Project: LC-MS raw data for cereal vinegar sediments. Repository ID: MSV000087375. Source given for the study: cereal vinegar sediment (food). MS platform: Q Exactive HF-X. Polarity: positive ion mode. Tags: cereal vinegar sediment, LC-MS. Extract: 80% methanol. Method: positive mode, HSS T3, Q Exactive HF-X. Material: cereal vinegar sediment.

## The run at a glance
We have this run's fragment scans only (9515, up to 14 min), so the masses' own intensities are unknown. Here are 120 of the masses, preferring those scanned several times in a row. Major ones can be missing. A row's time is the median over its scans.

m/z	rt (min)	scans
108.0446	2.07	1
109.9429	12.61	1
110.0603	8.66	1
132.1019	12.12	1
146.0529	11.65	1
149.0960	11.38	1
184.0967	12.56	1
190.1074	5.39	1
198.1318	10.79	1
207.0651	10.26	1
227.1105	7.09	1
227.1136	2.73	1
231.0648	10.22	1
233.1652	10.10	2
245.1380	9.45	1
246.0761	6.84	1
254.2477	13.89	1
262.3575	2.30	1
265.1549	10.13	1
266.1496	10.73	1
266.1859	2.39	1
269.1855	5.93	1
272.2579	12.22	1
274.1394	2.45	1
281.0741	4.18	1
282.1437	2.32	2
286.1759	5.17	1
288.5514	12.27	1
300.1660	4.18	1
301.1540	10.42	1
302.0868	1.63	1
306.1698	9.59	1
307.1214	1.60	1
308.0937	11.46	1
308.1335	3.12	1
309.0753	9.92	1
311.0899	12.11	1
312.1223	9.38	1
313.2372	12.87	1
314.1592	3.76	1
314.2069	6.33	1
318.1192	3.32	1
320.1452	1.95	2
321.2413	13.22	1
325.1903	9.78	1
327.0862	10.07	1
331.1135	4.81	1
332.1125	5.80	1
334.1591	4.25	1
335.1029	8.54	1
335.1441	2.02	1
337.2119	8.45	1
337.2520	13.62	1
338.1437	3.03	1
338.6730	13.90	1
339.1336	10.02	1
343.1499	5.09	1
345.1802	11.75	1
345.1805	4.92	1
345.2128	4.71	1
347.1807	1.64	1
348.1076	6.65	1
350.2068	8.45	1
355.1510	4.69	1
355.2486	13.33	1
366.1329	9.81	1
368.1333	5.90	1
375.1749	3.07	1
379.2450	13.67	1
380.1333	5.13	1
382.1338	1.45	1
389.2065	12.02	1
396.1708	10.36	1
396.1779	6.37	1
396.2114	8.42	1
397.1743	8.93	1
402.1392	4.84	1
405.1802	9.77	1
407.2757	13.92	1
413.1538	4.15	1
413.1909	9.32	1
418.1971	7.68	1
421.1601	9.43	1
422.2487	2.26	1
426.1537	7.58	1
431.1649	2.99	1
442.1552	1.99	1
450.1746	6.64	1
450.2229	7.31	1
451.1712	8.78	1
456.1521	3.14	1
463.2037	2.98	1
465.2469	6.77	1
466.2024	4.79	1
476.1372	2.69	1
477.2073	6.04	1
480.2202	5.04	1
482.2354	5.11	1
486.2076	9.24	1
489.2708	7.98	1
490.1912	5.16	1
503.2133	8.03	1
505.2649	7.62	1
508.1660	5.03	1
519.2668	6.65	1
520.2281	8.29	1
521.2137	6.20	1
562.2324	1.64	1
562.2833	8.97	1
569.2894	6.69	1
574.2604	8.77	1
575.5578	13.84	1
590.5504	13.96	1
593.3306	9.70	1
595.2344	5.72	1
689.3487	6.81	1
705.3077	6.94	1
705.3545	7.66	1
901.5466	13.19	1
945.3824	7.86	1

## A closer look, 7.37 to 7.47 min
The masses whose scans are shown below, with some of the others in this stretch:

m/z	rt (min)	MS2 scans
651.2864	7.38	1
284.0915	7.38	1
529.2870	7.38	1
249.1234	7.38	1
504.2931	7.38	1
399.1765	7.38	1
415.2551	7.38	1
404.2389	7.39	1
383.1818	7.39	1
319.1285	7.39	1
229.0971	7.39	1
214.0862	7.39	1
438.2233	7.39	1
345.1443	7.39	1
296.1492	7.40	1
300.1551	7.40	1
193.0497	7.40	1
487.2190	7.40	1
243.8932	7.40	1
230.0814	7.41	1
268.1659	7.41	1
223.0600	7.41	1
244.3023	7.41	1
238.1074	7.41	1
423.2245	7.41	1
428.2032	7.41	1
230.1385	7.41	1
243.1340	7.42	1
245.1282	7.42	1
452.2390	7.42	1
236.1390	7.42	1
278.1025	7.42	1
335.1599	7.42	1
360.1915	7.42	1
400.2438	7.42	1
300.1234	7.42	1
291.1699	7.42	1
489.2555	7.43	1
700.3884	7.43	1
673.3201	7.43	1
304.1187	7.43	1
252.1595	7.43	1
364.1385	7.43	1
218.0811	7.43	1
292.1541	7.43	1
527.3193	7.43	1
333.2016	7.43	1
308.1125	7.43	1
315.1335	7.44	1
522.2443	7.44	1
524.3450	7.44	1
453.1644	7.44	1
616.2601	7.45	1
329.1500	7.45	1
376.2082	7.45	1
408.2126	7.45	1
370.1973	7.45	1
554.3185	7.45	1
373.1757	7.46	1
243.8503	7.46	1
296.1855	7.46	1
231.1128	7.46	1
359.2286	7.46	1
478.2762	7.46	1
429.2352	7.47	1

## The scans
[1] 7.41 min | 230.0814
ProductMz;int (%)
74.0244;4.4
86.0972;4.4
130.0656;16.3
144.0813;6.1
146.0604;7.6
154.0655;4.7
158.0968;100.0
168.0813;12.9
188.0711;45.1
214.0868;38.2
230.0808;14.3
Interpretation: Composition C13H12NO3+; not identified further.

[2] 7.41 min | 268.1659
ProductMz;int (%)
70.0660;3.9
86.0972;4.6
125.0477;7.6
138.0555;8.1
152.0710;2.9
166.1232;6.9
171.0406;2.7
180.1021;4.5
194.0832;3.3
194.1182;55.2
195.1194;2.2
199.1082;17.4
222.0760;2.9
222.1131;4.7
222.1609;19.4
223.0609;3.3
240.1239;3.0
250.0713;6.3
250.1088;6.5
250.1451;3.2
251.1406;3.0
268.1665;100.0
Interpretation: Assigned product ions: 222.1609 C12H20N3O+, 199.1082 C9H15N2O3+, 194.1182 C11H16NO2+. Composition C13H22N3O3+; not identified further.

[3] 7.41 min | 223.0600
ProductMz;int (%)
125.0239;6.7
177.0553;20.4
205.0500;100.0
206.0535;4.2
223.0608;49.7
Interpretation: C11H11O5+; most likely C11H10O5 as [M+H]+. No structure assigned.

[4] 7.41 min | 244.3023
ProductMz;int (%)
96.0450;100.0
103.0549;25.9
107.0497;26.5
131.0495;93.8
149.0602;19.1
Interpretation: No confident formula. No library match.

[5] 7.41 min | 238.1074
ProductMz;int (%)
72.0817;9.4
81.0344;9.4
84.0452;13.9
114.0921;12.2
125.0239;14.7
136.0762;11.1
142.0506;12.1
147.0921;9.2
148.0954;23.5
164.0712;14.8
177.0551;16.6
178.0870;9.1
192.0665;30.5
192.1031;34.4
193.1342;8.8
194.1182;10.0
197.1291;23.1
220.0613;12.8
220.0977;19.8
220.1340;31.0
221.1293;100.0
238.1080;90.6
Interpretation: Mass differences fit H2O to 220.0977, CO2 to 194.1182, CH2O2 to 192.1031, C2H6O to 192.0665. Tentative composition C12H16NO4+.

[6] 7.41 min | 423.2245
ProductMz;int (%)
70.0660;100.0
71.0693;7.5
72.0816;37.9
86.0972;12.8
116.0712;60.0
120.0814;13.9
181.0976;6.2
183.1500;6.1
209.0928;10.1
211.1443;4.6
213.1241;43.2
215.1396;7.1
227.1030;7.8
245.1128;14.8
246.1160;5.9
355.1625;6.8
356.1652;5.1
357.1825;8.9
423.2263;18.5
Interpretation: By mass alone: 120.0814 C8H10N+, 116.0712 C5H10NO2+, 86.0972 C5H12N+, 72.0816 C4H10N+, 70.0660 C4H8N+. No confident formula. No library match.

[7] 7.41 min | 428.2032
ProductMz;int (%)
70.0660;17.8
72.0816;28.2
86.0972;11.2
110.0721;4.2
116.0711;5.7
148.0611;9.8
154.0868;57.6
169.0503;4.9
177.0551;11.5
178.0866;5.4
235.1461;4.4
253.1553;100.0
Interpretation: By mass alone: 154.0868 C8H12NO2+, 148.0611 C5H10NO4+, 86.0972 C5H12N+, 72.0816 C4H10N+, 70.0660 C4H8N+. Ranked ion formulas (unconfirmed): C19H30N3O8+ 0.12. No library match.

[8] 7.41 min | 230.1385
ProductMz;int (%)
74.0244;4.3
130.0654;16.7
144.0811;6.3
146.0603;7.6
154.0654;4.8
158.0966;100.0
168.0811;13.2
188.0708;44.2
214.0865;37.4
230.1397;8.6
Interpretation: Composition C11H20NO4+; not identified further. A better scan would help confirm this.

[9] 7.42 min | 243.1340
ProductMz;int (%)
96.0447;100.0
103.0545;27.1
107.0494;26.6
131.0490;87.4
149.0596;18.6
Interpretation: Composition C11H19N2O4+; not identified further. This ion alone may not settle the call.

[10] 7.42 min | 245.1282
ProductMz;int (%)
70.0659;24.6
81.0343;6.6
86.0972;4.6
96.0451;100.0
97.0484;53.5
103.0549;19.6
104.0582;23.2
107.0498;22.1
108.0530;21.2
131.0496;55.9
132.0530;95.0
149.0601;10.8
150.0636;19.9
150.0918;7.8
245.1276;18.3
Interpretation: Composition C14H17N2O2+; not identified further.
Possible structures for C14H16N2O2 [M+H]+ (probability):
cyclo(L-Phe-D-Pro), O=C1NC(Cc2ccccc2)C(=O)N2CCCC12, p=0.13
N-(2-oxopiperidin-3-yl)-3-phenylprop-2-enamide, O=C(C=Cc1ccccc1)NC1CCCNC1=O, p=0.03
something else, p=0.84

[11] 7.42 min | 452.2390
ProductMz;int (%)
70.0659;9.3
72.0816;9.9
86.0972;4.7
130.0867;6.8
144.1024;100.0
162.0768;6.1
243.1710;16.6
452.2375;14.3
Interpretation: Fragments: 243.1710 C12H23N2O3+, 144.1024 C7H14NO2+. C22H34N3O7+; most likely C22H33N3O7 as [M+H]+. No structure assigned. Class: Carboxylic acids and derivatives.

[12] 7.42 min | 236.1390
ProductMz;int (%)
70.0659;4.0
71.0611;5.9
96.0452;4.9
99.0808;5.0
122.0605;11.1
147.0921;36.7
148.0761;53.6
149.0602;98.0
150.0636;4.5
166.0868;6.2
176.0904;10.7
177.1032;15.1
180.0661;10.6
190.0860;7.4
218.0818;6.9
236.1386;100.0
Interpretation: By mass alone: 147.0921 C9H11N2+, 122.0605 C7H8NO+, 99.0808 C6H11O+, 71.0611 C3H7N2+. Ranked ion formulas (unconfirmed): C12H18N3O2+ 0.49. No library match.

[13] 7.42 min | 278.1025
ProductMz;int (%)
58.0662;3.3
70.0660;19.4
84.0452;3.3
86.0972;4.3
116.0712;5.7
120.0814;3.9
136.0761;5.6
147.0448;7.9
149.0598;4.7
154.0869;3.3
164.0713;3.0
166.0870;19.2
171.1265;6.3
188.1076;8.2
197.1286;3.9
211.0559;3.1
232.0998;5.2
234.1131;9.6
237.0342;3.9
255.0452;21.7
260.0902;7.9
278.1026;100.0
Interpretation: Mass differences fit CO2 to 234.1131, C5H7NO3 to 149.0598. Tentative composition C14H16NO5+.

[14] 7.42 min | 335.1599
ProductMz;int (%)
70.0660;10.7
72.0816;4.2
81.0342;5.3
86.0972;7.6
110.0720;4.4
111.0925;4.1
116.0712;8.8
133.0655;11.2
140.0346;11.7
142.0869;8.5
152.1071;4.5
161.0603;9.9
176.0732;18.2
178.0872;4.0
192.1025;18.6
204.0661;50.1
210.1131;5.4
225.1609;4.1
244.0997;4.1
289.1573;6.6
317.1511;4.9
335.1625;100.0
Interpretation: C17H23N2O5+; most likely C17H22N2O5 as [M+H]+. No structure assigned. Class: Carboxylic acids and derivatives.

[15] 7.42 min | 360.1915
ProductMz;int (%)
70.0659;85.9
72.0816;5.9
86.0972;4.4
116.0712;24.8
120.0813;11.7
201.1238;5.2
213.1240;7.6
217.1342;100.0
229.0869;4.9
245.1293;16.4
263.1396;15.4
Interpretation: Likely Pro-Phe-Pro, O=C(NC(Cc1ccccc1)C(=O)N1CCCC1C(=O)O)C1CCCN1 or a close isomer (C19H25N3O4, [M+H]+). Class: Polypeptides.

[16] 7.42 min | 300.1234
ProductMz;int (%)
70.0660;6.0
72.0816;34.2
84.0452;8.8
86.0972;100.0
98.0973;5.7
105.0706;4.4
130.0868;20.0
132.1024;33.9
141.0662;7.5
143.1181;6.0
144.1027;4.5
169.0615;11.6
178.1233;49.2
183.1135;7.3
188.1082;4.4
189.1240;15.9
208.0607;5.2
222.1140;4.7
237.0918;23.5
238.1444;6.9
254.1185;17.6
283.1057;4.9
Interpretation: Mass differences fit CH2O2 to 254.1185. Ranked ion formulas (unconfirmed): C17H18NO4+ 0.86. The first would be C17H17NO4 as [M+H]+. If C17H18NO4+: peaks explained: 237.0918 C16H13O2+, 86.0972 C5H12N+, 72.0816 C4H10N+. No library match.

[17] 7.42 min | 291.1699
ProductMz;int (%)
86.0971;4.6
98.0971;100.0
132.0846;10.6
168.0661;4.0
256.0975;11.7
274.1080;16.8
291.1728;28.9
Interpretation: Tentative composition C16H23N2O3+.

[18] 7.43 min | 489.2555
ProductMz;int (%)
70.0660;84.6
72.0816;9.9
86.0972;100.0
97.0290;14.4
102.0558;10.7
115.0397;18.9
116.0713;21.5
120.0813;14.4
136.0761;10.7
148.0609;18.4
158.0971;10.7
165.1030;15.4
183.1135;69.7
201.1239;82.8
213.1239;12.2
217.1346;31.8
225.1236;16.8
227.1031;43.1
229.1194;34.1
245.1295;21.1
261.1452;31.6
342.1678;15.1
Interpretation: Tentative composition C21H37N4O9+.

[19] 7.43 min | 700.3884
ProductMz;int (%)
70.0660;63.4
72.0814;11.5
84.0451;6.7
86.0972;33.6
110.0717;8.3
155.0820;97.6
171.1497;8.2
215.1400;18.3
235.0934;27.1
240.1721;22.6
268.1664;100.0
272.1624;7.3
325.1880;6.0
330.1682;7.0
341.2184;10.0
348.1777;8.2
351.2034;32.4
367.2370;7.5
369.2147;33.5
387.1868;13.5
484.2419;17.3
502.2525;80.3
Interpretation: By mass alone: 155.0820 C7H11N2O2+, 110.0717 C5H8N3+, 86.0972 C5H12N+, 72.0814 C4H10N+, 70.0660 C4H8N+. No confident formula. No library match.

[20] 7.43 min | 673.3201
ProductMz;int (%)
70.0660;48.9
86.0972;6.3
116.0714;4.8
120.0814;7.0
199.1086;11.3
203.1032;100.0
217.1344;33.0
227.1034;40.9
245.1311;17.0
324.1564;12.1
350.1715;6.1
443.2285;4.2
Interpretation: Tentative composition C32H45N6O10+.

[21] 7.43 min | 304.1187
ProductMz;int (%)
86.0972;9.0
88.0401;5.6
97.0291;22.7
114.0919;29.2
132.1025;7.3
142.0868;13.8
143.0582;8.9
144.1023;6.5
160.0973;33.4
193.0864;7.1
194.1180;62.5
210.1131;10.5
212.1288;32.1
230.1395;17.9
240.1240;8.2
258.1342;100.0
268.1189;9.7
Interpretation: Assigned ions: 193.0864 C11H13O3+, 142.0868 C7H12NO2+, 114.0919 C6H12NO+, 97.0291 C5H5O2+, 88.0401 C3H6NO2+, 86.0972 C5H12N+. Tentative composition C16H18NO5+.

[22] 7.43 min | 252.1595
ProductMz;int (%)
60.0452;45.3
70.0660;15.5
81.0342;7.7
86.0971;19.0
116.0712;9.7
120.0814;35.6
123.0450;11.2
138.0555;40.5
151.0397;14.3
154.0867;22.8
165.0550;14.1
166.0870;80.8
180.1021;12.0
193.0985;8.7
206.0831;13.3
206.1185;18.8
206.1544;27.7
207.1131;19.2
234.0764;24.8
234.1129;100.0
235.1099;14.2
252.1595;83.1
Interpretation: Mass differences fit CH2O2 to 206.1544, C2H6O to 206.1185. C14H22NO3+; most likely C14H21NO3 as [M+H]+. No structure assigned.

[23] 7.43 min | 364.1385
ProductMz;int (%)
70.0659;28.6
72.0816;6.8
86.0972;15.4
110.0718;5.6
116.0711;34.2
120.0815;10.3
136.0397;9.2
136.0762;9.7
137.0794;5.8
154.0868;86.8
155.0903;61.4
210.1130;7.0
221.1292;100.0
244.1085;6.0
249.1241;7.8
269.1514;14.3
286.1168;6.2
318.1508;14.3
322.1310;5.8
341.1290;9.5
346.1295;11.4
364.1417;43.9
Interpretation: Mass differences fit H2O to 346.1295. By mass alone: 154.0868 C8H12NO2+, 120.0815 C8H10N+, 116.0711 C5H10NO2+, 86.0972 C5H12N+, 70.0659 C4H8N+. No confident formula. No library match.

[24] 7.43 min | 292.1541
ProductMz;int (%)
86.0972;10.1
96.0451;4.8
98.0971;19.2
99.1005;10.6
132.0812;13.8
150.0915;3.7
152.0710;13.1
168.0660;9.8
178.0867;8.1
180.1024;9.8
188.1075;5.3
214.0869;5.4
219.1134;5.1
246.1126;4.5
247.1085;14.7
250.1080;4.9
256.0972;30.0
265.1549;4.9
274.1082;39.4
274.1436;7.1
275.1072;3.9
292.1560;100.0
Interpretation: Mass differences fit C3H6 to 250.1080, C2H6O to 246.1126. Fragments: 152.0710 C8H10NO2+, 132.0812 C9H10N+, 98.0971 C6H12N+, 86.0972 C5H12N+. C16H22NO4+; most likely C16H21NO4 as [M+H]+. No structure assigned.

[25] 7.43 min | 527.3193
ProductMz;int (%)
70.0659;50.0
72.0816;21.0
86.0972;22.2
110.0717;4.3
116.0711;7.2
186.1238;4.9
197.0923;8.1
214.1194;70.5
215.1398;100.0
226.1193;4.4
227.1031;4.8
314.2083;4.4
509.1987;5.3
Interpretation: By mass alone: 116.0711 C5H10NO2+, 86.0972 C5H12N+, 72.0816 C4H10N+, 70.0659 C4H8N+. No confident formula. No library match.

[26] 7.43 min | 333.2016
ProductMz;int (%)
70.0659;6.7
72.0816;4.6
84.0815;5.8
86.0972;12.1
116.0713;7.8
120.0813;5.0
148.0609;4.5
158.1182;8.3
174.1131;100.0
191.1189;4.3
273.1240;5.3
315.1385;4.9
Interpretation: Tentative composition C15H29N2O6+.

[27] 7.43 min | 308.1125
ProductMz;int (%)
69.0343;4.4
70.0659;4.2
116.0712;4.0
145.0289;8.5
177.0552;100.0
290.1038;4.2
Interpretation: Peaks explained: 177.0552 C10H9O3+, 145.0289 C9H5O2+. Composition C15H18NO6+; not identified further.

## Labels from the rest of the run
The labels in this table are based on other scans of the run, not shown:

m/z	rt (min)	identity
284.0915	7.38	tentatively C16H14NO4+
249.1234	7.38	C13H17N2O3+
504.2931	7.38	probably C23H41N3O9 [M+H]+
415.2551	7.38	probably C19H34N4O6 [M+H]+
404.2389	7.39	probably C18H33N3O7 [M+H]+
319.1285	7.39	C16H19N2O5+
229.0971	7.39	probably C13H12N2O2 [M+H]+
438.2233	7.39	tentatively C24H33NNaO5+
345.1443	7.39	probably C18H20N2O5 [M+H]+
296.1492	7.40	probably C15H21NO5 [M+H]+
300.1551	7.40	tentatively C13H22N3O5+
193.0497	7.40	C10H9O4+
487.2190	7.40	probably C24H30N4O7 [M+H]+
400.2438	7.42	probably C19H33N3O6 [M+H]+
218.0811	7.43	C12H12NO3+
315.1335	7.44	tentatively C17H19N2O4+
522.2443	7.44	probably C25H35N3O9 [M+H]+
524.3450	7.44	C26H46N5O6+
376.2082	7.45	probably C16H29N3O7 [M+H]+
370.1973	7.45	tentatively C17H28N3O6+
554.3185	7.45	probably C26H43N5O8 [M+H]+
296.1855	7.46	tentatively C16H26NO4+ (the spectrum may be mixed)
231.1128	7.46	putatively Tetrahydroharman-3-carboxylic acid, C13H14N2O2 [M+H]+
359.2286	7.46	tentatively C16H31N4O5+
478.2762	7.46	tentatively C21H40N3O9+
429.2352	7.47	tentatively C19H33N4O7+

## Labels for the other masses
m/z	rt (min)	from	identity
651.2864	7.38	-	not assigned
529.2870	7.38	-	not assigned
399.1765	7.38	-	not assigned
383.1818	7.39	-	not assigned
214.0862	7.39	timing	probably [M+H-NH3]+ of the molecule that gives 231.1128 (putatively Tetrahydroharman-3-carboxylic acid)
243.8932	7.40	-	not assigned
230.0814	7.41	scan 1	C13H12NO3+
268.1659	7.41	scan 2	C13H22N3O3+
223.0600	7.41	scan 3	probably C11H10O5 [M+H]+
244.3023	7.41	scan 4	not assigned
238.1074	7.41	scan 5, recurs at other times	tentatively C12H16NO4+ (perhaps background, or a peak's tail)
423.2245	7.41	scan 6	not assigned
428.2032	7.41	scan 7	not assigned
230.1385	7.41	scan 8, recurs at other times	probably C11H20NO4+ (perhaps background, or a peak's tail)
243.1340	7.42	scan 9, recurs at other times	probably C11H19N2O4+ (perhaps background, or a peak's tail)
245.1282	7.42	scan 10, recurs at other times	C14H17N2O2+ (perhaps background, or a peak's tail)
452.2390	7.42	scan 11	probably C22H33N3O7 [M+H]+
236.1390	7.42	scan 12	not assigned
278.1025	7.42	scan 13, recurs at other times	tentatively C14H16NO5+ (perhaps background, or a peak's tail)
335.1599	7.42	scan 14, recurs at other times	probably C17H22N2O5 [M+H]+ (perhaps background, or a peak's tail)
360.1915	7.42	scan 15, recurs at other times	likely Pro-Phe-Pro or an isomer, C19H25N3O4 [M+H]+ (perhaps background, or a peak's tail)
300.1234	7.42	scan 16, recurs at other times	not assigned (perhaps background, or a peak's tail)
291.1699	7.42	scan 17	tentatively C16H23N2O3+
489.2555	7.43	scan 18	tentatively C21H37N4O9+
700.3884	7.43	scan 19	not assigned
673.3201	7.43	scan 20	tentatively C32H45N6O10+
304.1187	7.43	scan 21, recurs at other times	tentatively C16H18NO5+ (perhaps background, or a peak's tail)
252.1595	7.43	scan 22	probably C14H21NO3 [M+H]+
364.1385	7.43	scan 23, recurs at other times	not assigned (perhaps background, or a peak's tail)
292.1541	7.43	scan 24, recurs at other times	probably C16H21NO4 [M+H]+ (perhaps background, or a peak's tail)
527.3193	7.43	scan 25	not assigned
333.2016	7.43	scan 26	tentatively C15H29N2O6+
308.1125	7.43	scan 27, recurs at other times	C15H18NO6+ (perhaps background, or a peak's tail)
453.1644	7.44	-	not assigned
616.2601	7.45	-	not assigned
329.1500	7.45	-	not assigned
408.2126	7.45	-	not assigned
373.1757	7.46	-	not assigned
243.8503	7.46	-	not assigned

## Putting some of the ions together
- At 7.46 min, 2 masses probably come from one molecule, putatively Tetrahydroharman-3-carboxylic acid (C13H14N2O2): 231.1128 [M+H]+ and 214.0862 [M+H-NH3]+.